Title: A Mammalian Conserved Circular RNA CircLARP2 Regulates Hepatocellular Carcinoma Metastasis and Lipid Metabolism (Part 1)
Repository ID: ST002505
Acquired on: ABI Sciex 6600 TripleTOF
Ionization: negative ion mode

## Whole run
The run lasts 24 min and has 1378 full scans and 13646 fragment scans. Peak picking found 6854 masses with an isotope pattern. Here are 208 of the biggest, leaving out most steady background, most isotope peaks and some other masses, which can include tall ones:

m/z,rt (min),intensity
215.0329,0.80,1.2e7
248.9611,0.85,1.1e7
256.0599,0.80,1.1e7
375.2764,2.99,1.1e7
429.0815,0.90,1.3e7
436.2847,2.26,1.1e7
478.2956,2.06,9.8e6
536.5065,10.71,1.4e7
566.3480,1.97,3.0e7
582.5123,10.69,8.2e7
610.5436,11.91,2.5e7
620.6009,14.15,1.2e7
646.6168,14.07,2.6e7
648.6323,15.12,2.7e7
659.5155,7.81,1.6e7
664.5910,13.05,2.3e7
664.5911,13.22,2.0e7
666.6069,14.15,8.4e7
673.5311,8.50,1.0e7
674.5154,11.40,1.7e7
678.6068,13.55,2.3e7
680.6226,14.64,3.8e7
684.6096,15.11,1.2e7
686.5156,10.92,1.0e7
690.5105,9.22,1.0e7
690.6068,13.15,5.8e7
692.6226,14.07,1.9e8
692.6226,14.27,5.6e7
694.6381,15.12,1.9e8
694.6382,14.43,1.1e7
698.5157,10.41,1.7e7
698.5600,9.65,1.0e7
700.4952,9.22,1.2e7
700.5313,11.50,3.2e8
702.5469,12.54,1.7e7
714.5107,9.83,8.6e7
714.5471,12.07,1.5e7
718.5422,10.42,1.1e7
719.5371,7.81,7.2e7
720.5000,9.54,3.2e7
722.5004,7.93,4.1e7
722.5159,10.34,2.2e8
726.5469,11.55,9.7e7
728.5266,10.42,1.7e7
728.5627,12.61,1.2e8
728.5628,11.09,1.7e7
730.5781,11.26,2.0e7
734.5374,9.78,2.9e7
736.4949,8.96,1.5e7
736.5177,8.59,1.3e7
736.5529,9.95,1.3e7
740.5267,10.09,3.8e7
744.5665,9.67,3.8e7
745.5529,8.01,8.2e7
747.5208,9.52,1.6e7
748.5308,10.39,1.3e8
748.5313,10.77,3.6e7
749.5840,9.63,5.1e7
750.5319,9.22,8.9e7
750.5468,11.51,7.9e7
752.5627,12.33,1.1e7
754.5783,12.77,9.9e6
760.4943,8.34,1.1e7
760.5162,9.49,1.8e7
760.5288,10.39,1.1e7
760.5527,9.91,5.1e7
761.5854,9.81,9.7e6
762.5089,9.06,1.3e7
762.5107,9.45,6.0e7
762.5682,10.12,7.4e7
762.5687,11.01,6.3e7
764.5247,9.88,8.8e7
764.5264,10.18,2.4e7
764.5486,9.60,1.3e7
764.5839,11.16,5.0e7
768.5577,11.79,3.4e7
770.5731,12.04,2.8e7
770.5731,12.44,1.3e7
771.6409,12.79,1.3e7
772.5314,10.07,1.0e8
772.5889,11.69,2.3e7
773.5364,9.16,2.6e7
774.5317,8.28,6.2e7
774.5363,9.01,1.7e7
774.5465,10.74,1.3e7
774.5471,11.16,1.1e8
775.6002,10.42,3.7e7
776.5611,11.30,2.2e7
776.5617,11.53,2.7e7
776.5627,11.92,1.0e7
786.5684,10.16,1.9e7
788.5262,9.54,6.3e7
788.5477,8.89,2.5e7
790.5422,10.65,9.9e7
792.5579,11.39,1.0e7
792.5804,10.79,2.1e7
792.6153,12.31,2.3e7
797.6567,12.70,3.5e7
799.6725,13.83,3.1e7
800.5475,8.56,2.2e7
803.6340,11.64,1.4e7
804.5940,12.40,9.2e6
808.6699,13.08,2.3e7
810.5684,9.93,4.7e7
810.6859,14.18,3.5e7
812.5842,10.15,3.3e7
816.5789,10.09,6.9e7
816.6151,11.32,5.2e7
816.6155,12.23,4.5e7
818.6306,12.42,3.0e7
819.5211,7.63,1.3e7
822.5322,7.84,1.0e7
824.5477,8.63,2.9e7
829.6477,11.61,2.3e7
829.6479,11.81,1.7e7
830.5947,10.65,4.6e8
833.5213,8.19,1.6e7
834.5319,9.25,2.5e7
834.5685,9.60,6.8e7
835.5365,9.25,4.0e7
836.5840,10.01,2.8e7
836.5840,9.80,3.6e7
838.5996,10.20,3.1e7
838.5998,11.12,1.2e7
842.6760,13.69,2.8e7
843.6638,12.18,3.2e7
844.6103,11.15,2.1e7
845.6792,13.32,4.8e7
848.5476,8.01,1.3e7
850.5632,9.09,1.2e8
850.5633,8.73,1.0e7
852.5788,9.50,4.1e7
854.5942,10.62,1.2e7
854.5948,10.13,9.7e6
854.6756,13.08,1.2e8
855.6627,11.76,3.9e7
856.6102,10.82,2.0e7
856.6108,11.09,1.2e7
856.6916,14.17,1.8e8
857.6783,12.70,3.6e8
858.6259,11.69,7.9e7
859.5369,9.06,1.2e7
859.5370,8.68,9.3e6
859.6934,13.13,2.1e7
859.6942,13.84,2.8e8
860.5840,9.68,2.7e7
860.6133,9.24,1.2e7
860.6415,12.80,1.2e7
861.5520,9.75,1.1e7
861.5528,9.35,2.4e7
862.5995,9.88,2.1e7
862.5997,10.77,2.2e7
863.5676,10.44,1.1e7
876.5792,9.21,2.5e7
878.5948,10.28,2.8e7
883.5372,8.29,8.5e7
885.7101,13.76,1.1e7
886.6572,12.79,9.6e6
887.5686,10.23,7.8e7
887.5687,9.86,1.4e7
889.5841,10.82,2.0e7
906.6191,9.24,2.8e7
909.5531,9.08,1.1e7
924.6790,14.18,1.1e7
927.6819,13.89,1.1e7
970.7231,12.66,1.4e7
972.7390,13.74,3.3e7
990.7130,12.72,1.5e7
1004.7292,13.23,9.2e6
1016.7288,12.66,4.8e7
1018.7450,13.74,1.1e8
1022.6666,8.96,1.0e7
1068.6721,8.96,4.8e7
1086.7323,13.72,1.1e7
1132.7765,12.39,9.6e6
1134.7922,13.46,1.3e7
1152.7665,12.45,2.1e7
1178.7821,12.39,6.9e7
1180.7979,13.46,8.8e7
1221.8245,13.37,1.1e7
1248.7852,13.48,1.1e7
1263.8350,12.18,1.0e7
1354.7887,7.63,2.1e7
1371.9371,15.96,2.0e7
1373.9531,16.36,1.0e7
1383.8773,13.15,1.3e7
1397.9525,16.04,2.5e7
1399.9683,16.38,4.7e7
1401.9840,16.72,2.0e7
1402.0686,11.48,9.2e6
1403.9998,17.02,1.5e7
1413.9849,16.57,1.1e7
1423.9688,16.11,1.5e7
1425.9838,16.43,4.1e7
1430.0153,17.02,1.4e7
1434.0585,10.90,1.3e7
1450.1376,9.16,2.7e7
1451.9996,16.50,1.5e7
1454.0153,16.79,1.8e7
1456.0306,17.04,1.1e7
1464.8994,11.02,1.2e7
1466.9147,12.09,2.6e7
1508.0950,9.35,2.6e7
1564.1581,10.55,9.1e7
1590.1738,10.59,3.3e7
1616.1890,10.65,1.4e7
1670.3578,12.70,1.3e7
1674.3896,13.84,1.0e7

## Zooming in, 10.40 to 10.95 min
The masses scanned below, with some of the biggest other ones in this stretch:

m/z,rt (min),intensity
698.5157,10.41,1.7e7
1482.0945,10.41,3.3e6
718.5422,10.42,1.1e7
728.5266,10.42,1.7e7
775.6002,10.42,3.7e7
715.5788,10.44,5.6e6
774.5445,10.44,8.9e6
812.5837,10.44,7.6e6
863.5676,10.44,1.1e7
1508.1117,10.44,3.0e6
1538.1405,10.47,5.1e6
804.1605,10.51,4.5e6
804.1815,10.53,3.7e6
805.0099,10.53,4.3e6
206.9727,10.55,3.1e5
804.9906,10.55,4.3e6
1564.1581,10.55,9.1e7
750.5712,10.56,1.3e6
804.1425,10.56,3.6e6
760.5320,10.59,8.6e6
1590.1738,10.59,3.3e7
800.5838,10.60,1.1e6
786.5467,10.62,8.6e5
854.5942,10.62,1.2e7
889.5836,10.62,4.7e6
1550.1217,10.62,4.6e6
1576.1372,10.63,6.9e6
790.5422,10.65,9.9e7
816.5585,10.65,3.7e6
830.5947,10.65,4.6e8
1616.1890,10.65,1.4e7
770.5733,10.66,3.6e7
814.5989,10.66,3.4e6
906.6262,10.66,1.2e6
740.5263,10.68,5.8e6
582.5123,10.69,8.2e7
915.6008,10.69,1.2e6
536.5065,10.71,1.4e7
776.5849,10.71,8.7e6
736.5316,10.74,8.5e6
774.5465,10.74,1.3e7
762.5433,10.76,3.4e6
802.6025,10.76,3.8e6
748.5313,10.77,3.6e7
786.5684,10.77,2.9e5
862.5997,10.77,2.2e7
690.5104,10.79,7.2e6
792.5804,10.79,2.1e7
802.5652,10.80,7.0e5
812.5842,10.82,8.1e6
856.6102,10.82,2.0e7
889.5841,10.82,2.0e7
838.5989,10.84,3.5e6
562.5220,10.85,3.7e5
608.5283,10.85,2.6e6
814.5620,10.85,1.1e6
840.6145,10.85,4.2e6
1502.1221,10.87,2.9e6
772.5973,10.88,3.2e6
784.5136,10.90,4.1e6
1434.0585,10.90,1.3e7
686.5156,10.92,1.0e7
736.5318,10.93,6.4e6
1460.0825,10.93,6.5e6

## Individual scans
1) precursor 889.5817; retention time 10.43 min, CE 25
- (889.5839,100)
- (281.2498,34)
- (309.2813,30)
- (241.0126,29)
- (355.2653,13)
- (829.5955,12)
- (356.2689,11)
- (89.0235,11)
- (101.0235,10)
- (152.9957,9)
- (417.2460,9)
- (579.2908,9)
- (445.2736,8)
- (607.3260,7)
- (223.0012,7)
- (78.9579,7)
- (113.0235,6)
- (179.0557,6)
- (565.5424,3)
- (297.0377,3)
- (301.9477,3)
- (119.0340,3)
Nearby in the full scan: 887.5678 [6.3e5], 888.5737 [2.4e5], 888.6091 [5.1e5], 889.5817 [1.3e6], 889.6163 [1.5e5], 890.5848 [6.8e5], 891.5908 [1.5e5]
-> Lipid: PI 18:1_20:1 (C47H87O13P, [M-H]-).
Annotated peaks:
152.9957 C3H6O5P-
179.0557 C6H11O6-
223.0012 C6H8O7P-
241.0126 C6H10O8P-
281.2498 C18H33O2-
309.2813 C20H37O2-
355.2653 C24H35O2-
417.2460 C28H33O3-
445.2736 C23H42O6P-
607.3260 C29H52O11P-
889.5839 C47H86O13P- (precursor)

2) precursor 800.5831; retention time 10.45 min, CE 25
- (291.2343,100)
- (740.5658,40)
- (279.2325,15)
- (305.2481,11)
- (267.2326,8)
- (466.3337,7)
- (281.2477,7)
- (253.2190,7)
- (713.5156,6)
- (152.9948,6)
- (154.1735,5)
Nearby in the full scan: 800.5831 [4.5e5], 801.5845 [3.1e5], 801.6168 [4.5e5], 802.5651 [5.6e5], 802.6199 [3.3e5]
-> Composition C44H83NO9P-; not identified further. Estimated probability 0.98. Class: Glycerophospholipids.
Annotated peaks:
253.2190 C16H29O2-
291.2343 C19H31O2-
713.5156 C40H74O8P-

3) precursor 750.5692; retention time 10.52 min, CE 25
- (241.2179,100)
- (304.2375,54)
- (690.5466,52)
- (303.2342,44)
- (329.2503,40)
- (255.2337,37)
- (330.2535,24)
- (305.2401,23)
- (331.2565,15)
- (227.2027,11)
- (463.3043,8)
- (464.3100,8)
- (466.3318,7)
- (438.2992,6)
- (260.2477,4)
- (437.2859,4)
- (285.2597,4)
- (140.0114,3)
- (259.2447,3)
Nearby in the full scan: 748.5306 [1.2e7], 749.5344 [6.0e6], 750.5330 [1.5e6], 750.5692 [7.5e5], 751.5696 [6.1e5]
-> A weak lead: PC O-31:0, C39H80NO7P, [M+HCOO]-. Estimated probability 0.53. The spectrum may be mixed.
Annotated peaks:
227.2027 C14H27O2-
241.2179 C15H29O2-
255.2337 C16H31O2-
303.2342 C20H31O2-
329.2503 C22H33O2-
438.2992 C21H45NO6P-
466.3318 C23H49NO6P-
690.5466 C38H77NO7P-

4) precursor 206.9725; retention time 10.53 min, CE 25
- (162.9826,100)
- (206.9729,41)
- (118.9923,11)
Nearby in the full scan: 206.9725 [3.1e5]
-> Likely inorganic or metal-containing ion. Estimated probability 0.65.

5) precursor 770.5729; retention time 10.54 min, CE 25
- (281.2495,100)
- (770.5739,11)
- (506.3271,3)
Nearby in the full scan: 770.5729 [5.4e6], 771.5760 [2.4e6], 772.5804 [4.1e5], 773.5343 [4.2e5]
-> Likely formula C43H82NO8P ([M-H]-, ion C43H81NO8P-). Estimated probability 0.97. Class: Glycerophospholipids.
Annotated peaks:
281.2495 C18H33O2-
770.5739 C43H81NO8P- (precursor)
Structure candidates for C43H82NO8P [M-H]-, most likely first:
PE-NMe2(18:1(11Z)/18:1(9Z)), CCCCCCC=CCCCCCCCCCC(=O)OCC(COP(=O)(O)OCCN(C)C)OC(=O)CCCCCCCC=CCCCCCCCC: 11%
not listed: 89%

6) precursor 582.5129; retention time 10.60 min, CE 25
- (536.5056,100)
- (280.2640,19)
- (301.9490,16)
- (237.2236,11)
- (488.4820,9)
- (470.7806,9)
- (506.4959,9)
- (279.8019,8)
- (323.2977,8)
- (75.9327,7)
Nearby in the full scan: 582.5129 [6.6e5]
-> Composition C35H68NO5-; not identified further. Estimated probability 0.98. Class: Sphingolipids. A better scan would help confirm this.
Annotated peaks:
237.2236 C16H29O-
506.4959 C33H64NO2-
536.5056 C34H66NO3-

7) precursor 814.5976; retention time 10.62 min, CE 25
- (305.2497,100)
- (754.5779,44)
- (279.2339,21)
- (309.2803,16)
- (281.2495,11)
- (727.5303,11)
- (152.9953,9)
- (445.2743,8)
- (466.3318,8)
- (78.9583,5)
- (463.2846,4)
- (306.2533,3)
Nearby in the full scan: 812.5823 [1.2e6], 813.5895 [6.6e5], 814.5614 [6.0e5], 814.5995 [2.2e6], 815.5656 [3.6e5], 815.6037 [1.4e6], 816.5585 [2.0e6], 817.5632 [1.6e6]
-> A weak lead: PC O-36:3, C44H84NO7P, [M+HCOO]-. Estimated probability 0.55.
Annotated peaks:
152.9953 C3H6O5P-
279.2339 C18H31O2-
281.2495 C18H33O2-
305.2497 C20H33O2-
309.2803 C20H37O2-
445.2743 C23H42O6P-
466.3318 C23H49NO6P-
727.5303 C41H76O8P-
754.5779 C43H81NO7P-

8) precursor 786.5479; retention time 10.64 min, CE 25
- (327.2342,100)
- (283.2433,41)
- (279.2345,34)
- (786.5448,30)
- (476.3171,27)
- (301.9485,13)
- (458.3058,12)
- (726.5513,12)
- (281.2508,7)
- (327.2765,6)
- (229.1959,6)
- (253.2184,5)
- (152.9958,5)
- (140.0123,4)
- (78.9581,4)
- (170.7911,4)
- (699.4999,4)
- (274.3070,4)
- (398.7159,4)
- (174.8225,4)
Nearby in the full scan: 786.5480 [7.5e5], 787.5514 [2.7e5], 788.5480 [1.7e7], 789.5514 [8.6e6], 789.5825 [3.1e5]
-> Tentative composition C46H77NO7P-.
Annotated peaks:
140.0123 C2H7NO4P-
152.9958 C3H6O5P-
253.2184 C16H29O2-
279.2345 C18H31O2-
283.2433 C21H31-
327.2342 C22H31O2-
458.3058 C24H45NO5P-
786.5448 C46H77NO7P- (precursor)

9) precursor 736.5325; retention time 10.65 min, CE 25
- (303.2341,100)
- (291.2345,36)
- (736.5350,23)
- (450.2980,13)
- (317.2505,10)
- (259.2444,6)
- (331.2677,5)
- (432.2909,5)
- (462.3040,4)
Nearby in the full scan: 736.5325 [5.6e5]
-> Tentative composition C42H75NO7P-.
Annotated peaks:
259.2444 C19H31-
291.2345 C19H31O2-
303.2341 C20H31O2-
317.2505 C21H33O2-
432.2909 C22H43NO5P-
736.5350 C42H75NO7P- (precursor)

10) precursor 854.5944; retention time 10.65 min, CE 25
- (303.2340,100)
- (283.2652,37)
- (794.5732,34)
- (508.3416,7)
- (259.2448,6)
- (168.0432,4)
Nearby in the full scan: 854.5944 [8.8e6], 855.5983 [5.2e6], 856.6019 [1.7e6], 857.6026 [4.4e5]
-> phosphatidylcholine; PC 18:0_20:4; C46H84NO8P; [M+HCOO]-. Double-bond positions are not determined.
Annotated peaks:
259.2448 C19H31-
283.2652 C18H35O2-
303.2340 C20H31O2-
508.3416 C25H51NO7P-
794.5732 C45H81NO8P-

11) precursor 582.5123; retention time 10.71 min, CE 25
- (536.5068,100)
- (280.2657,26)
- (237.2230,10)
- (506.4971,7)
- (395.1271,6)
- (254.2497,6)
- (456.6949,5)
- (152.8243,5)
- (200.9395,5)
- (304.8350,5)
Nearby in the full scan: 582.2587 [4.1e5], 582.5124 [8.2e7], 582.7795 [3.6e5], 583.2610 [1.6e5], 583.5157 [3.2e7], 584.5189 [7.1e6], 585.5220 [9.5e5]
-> Composition C35H68NO5-; not identified further. Estimated probability 1.00. Class: Sphingolipids.
Annotated peaks:
237.2230 C16H29O-
254.2497 C16H32NO-
280.2657 C18H34NO-
506.4971 C33H64NO2-
536.5068 C34H66NO3-

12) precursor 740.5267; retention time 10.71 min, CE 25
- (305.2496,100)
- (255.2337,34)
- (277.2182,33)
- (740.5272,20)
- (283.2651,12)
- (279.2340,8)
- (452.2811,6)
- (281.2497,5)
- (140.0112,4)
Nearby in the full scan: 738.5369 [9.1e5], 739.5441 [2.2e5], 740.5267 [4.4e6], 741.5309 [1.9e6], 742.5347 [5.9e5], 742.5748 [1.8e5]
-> Level 3: PE 36:3 | C41H76NO8P | [M-H]-. Sum composition; the individual chains are not resolved.
Annotated peaks:
255.2337 C16H31O2-
277.2182 C18H29O2-
279.2340 C18H31O2-
281.2497 C18H33O2-
283.2651 C18H35O2-
305.2496 C20H33O2-
740.5272 C41H75NO8P- (precursor)

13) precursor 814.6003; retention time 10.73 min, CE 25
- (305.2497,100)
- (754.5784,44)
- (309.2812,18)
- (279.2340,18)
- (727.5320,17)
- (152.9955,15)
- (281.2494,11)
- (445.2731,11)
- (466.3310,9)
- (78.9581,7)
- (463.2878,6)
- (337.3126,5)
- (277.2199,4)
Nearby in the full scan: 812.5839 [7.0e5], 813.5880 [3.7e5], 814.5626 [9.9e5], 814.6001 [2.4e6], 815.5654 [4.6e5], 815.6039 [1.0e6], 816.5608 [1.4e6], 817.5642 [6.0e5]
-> A weak lead: PC O-36:3, C44H84NO7P, [M+HCOO]-. Estimated probability 0.55.
Annotated peaks:
152.9955 C3H6O5P-
279.2340 C18H31O2-
281.2494 C18H33O2-
305.2497 C20H33O2-
309.2812 C20H37O2-
337.3126 C22H41O2-
445.2731 C23H42O6P-
466.3310 C23H49NO6P-
727.5320 C41H76O8P-
754.5784 C43H81NO7P-

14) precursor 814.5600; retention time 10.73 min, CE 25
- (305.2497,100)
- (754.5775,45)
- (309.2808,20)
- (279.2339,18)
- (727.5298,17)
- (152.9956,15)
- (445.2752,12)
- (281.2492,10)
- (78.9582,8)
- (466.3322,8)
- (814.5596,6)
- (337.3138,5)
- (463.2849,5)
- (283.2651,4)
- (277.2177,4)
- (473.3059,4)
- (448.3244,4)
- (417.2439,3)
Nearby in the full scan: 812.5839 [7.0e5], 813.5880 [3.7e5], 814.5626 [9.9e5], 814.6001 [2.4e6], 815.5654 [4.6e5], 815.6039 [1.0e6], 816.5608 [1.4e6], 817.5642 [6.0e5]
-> Composition C44H81NO10P-; not identified further. Estimated probability 0.91. Class: Glycerophospholipids.
Annotated peaks:
152.9956 C3H6O5P-
277.2177 C18H29O2-
279.2339 C18H31O2-
281.2492 C18H33O2-
283.2651 C18H35O2-
305.2497 C20H33O2-
309.2808 C20H37O2-
445.2752 C30H37O3-
463.2849 C23H44O7P-
466.3322 C23H49NO6P-
473.3059 C25H46O6P-
727.5298 C41H76O8P-
814.5596 C44H81NO10P- (precursor)

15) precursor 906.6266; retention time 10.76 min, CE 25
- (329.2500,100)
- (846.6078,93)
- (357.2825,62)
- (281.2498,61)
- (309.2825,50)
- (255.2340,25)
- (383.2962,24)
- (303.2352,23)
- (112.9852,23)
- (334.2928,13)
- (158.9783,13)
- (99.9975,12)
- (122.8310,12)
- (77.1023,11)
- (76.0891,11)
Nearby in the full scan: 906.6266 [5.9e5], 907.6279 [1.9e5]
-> [M+HCOO]- of PC 42:6, C50H88NO8P (rule-based lipid annotation). Sum composition; the individual chains are not resolved.
Annotated peaks:
255.2340 C16H31O2-
281.2498 C18H33O2-
329.2500 C22H33O2-
383.2962 C26H39O2-

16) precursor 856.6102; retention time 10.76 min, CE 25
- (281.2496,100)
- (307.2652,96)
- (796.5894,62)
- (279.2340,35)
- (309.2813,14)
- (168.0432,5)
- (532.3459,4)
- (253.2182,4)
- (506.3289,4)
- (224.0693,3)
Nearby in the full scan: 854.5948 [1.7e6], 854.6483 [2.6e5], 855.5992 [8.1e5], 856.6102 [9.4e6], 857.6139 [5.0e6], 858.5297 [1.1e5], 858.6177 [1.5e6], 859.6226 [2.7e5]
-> Level 3: PC 18:1_20:2 | C46H86NO8P | [M+HCOO]-.
Annotated peaks:
168.0432 C4H11NO4P-
279.2340 C18H31O2-
281.2496 C18H33O2-
307.2652 C20H35O2-
309.2813 C20H37O2-
796.5894 C45H83NO8P-

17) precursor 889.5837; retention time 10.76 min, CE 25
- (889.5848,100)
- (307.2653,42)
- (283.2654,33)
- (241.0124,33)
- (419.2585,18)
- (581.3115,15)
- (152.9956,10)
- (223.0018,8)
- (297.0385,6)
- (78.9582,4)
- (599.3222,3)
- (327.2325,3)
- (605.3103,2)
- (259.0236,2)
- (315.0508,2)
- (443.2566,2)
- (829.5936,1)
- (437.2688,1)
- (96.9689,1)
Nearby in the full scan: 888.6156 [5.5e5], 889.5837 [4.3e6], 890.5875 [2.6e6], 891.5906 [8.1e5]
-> [M-H]- of PI 18:0_20:2, C47H87O13P (rule-based lipid annotation). Double-bond positions are not determined.
Annotated peaks:
152.9956 C3H6O5P-
223.0018 C6H8O7P-
241.0124 C6H10O8P-
259.0236 C6H12O9P-
283.2654 C18H35O2-
297.0385 C9H14O9P-
307.2653 C20H35O2-
327.2325 C15H36O5P-
419.2585 C21H40O6P-
581.3115 C27H50O11P-
599.3222 C27H52O12P-
605.3103 C29H50O11P-
889.5848 C47H86O13P- (precursor)

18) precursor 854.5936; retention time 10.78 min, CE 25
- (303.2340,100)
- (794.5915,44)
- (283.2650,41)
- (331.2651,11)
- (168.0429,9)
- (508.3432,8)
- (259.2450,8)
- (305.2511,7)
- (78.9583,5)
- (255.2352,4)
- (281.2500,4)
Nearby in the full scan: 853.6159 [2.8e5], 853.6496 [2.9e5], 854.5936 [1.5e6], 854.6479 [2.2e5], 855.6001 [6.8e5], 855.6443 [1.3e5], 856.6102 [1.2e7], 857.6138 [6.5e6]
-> [M+HCOO]- of PC 38:4, C46H84NO8P. Estimated probability 0.93.
Annotated peaks:
168.0429 C4H11NO4P-
283.2650 C18H35O2-
303.2340 C20H31O2-
331.2651 C22H35O2-
508.3432 C25H51NO7P-

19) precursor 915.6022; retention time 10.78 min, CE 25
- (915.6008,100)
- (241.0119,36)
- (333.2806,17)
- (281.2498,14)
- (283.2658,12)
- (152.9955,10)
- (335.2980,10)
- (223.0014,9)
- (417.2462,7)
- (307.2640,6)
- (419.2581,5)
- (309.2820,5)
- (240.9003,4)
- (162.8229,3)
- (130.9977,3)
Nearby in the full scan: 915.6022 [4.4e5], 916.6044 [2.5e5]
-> PI 40:3, C49H89O13P, [M-H]-; phosphatidylinositol by its class-specific fragments.
Annotated peaks:
152.9955 C3H6O5P-
223.0014 C6H8O7P-
241.0119 C6H10O8P-
281.2498 C18H33O2-
283.2658 C18H35O2-
333.2806 C22H37O2-
419.2581 C21H40O6P-
915.6008 C49H88O13P- (precursor)

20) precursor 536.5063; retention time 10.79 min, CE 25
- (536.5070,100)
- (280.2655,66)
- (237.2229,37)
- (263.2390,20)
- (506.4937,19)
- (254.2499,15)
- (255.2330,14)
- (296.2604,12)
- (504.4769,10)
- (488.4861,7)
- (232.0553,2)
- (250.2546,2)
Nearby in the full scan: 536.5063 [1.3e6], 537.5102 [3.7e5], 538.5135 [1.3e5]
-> Elutes with scan 6, whose fragments include this mass, so it may be a piece formed before the scan. Going by this scan only: C34H67NO3, seen as [M-H]-: Cer 34:1;O2. (ceramide).
Annotated peaks:
237.2229 C16H29O-
254.2499 C16H32NO-
255.2330 C16H31O2-
263.2390 C18H31O-
280.2655 C18H34NO-
296.2604 C18H34NO2-
488.4861 C33H62NO-
536.5070 C34H66NO3- (precursor)

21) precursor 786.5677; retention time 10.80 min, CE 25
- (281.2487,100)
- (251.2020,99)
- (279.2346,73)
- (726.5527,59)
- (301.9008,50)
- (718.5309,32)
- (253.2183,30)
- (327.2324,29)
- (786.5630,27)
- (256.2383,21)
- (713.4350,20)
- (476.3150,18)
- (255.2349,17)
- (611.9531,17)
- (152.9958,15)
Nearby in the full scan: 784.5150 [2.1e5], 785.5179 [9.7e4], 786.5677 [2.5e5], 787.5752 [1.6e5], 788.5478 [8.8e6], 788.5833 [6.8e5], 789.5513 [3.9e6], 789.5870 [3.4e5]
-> Tentative composition C43H81NO9P-. Estimated probability 0.70.
Annotated peaks:
152.9958 C3H6O5P-
251.2020 C16H27O2-
253.2183 C16H29O2-
279.2346 C18H31O2-
281.2487 C18H33O2-
327.2324 C15H36O5P-
476.3150 C24H47NO6P-
786.5630 C43H81NO9P- (precursor)

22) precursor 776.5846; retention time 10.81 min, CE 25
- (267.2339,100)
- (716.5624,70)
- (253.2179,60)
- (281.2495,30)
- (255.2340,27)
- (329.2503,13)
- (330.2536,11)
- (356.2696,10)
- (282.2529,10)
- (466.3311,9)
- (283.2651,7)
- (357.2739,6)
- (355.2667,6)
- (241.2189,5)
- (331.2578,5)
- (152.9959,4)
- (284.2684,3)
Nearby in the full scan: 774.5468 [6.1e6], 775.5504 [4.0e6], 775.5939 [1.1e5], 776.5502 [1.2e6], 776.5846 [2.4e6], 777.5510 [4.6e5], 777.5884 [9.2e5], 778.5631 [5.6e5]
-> A weak lead: PC O-33:1, C41H82NO7P, [M+HCOO]-. Estimated probability 0.64.
Annotated peaks:
241.2189 C15H29O2-
253.2179 C16H29O2-
255.2340 C16H31O2-
267.2339 C17H31O2-
281.2495 C18H33O2-
283.2651 C18H35O2-
329.2503 C22H33O2-
466.3311 C23H49NO6P-
716.5624 C40H79NO7P-

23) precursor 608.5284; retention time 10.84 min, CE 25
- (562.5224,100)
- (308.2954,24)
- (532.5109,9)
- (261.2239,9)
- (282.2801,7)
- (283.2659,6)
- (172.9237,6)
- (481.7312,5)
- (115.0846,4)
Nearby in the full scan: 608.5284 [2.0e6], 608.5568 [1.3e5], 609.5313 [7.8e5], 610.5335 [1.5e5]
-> Composition C37H70NO5-; not identified further. Estimated probability 1.00. Class: Fatty Acyls.
Annotated peaks:
261.2239 C18H29O-
282.2801 C18H36NO-
283.2659 C18H35O2-
532.5109 C35H66NO2-
562.5224 C36H68NO3-

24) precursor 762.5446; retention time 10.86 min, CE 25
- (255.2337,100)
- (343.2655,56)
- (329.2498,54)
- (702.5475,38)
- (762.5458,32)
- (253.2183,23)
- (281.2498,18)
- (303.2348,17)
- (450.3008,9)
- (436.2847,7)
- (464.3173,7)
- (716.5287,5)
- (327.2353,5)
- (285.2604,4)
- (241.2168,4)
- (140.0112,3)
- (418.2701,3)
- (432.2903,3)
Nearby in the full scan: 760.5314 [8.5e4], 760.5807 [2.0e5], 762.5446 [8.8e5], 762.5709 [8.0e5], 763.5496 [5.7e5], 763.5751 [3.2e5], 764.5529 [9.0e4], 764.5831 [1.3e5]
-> Tentative composition C44H77NO7P-. Estimated probability 0.66.
Annotated peaks:
253.2183 C16H29O2-
255.2337 C16H31O2-
281.2498 C18H33O2-
285.2604 C21H33-
303.2348 C20H31O2-
329.2498 C22H33O2-
343.2655 C23H35O2-
436.2847 C21H43NO6P-
450.3008 C22H45NO6P-
464.3173 C23H47NO6P-
762.5458 C44H77NO7P- (precursor)

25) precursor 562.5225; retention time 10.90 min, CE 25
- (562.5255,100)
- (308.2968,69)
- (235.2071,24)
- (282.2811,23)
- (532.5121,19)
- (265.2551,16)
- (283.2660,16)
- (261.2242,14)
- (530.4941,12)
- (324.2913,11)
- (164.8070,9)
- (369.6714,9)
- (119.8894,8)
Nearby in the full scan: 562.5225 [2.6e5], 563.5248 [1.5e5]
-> Elutes with scan 23, whose fragments include this mass, so it may be a piece broken off in the ion source. Without that clue: Composition C36H68NO3-; not identified further. Estimated probability 1.00.
Annotated peaks:
235.2071 C16H27O-
265.2551 C18H33O-
282.2811 C18H36NO-
283.2660 C18H35O2-
308.2968 C20H38NO-
324.2913 C20H38NO2-
532.5121 C35H66NO2-
562.5255 C36H68NO3- (precursor)

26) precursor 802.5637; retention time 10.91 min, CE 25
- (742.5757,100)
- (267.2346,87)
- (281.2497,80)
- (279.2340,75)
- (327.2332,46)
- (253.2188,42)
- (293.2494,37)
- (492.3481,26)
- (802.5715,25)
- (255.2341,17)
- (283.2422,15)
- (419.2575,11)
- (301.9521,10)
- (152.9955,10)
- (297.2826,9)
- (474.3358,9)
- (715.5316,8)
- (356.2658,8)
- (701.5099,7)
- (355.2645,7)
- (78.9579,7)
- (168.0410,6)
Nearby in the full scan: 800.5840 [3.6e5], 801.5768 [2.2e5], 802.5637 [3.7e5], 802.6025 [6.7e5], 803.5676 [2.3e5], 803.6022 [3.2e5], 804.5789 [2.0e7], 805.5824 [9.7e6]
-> Likely formula C43H82NO10P ([M-H]-, ion C43H81NO10P-). Estimated probability 0.87. Class: Glycerophospholipids. The spectrum may be mixed.
Annotated peaks:
152.9955 C3H6O5P-
253.2188 C16H29O2-
255.2341 C16H31O2-
267.2346 C17H31O2-
279.2340 C18H31O2-
281.2497 C18H33O2-
293.2494 C19H33O2-
327.2332 C22H31O2-
355.2645 C24H35O2-
419.2575 C21H40O6P-
474.3358 C25H49NO5P-
492.3481 C25H51NO6P-
715.5316 C40H76O8P-
802.5715 C43H81NO10P- (precursor)

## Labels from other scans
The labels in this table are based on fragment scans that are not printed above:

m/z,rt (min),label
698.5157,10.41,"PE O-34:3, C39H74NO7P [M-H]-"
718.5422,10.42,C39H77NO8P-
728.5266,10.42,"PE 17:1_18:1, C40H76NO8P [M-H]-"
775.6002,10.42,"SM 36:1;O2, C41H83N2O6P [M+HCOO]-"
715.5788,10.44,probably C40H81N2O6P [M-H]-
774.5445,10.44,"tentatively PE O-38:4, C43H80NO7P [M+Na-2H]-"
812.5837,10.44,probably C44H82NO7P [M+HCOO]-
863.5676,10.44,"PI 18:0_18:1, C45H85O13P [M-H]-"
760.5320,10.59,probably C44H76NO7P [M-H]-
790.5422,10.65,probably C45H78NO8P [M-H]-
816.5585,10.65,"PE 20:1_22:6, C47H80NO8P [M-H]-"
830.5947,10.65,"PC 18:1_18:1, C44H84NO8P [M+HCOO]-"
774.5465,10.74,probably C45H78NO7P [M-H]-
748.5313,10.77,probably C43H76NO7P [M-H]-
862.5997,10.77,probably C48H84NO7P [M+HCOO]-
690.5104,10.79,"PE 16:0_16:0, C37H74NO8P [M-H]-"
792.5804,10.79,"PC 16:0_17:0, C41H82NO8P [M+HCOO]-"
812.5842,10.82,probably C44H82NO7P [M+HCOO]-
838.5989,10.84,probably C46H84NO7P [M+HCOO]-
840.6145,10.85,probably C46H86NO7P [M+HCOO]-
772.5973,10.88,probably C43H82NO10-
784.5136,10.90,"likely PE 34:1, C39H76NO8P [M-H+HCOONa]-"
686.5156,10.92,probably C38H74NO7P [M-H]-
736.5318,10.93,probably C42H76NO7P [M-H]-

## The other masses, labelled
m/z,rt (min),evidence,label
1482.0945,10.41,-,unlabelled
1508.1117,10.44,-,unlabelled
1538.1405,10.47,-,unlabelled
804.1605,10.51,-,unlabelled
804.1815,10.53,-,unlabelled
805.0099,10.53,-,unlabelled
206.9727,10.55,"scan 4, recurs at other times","probably an inorganic or metal-containing ion (perhaps background, or a peak's tail)"
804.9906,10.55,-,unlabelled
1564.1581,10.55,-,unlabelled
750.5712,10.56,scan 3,"tentatively PC O-31:0, C39H80NO7P [M+HCOO]- (the spectrum may be mixed)"
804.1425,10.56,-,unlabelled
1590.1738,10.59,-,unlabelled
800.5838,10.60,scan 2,C44H83NO9P-
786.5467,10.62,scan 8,tentatively C46H77NO7P-
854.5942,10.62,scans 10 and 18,"PC 18:0_20:4, C46H84NO8P [M+HCOO]-"
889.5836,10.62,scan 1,"PI 18:1_20:1, C47H87O13P [M-H]-"
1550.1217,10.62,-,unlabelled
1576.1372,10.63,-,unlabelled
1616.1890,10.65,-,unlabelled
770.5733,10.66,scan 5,probably C43H82NO8P [M-H]-
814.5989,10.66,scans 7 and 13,"tentatively PC O-36:3, C44H84NO7P [M+HCOO]-"
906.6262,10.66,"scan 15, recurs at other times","PC 42:6, C50H88NO8P [M+HCOO]- (perhaps background, or a peak's tail)"
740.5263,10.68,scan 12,"PE 36:3, C41H76NO8P [M-H]-"
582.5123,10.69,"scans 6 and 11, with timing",probably [M+HCOO]- of the molecule that gives 536.5065 (putatively Cer 34:1;O2)
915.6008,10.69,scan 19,"PI 40:3, C49H89O13P [M-H]-"
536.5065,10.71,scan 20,"putatively Cer 34:1;O2, C34H67NO3 [M-H]-"
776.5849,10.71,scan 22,"tentatively PC O-33:1, C41H82NO7P [M+HCOO]-"
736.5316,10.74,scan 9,tentatively C42H75NO7P-
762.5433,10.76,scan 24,tentatively C44H77NO7P-
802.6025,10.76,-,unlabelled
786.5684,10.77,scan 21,tentatively C43H81NO9P-
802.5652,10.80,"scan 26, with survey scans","probably an isotope peak of 800.5596, and not the ion that its scan alone suggests"
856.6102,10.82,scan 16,"PC 18:1_20:2, C46H86NO8P [M+HCOO]-"
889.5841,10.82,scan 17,"PI 18:0_20:2, C47H87O13P [M-H]-"
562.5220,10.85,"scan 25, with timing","C36H68NO3-, probably an in-source fragment of the molecule that gives 608.5283 (C37H70NO5-)"
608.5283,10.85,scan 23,C37H70NO5-
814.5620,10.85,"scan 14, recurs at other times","C44H81NO10P- (perhaps background, or a peak's tail)"
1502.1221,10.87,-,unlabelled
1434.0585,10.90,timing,probably [2M-H]- of the molecule that gives 784.5136 (likely PE 34:1)
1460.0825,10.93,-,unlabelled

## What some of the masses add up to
- At 10.71 min, 2 masses probably come from one molecule, putatively Cer 34:1;O2 (C34H67NO3): 536.5065 [M-H]- and 582.5123 [M+HCOO]-.
- At 10.90 min, 2 masses probably come from one molecule, likely PE 34:1 (C39H76NO8P): 784.5136 [M-H+HCOONa]- and 1434.0585 [2M-H]-.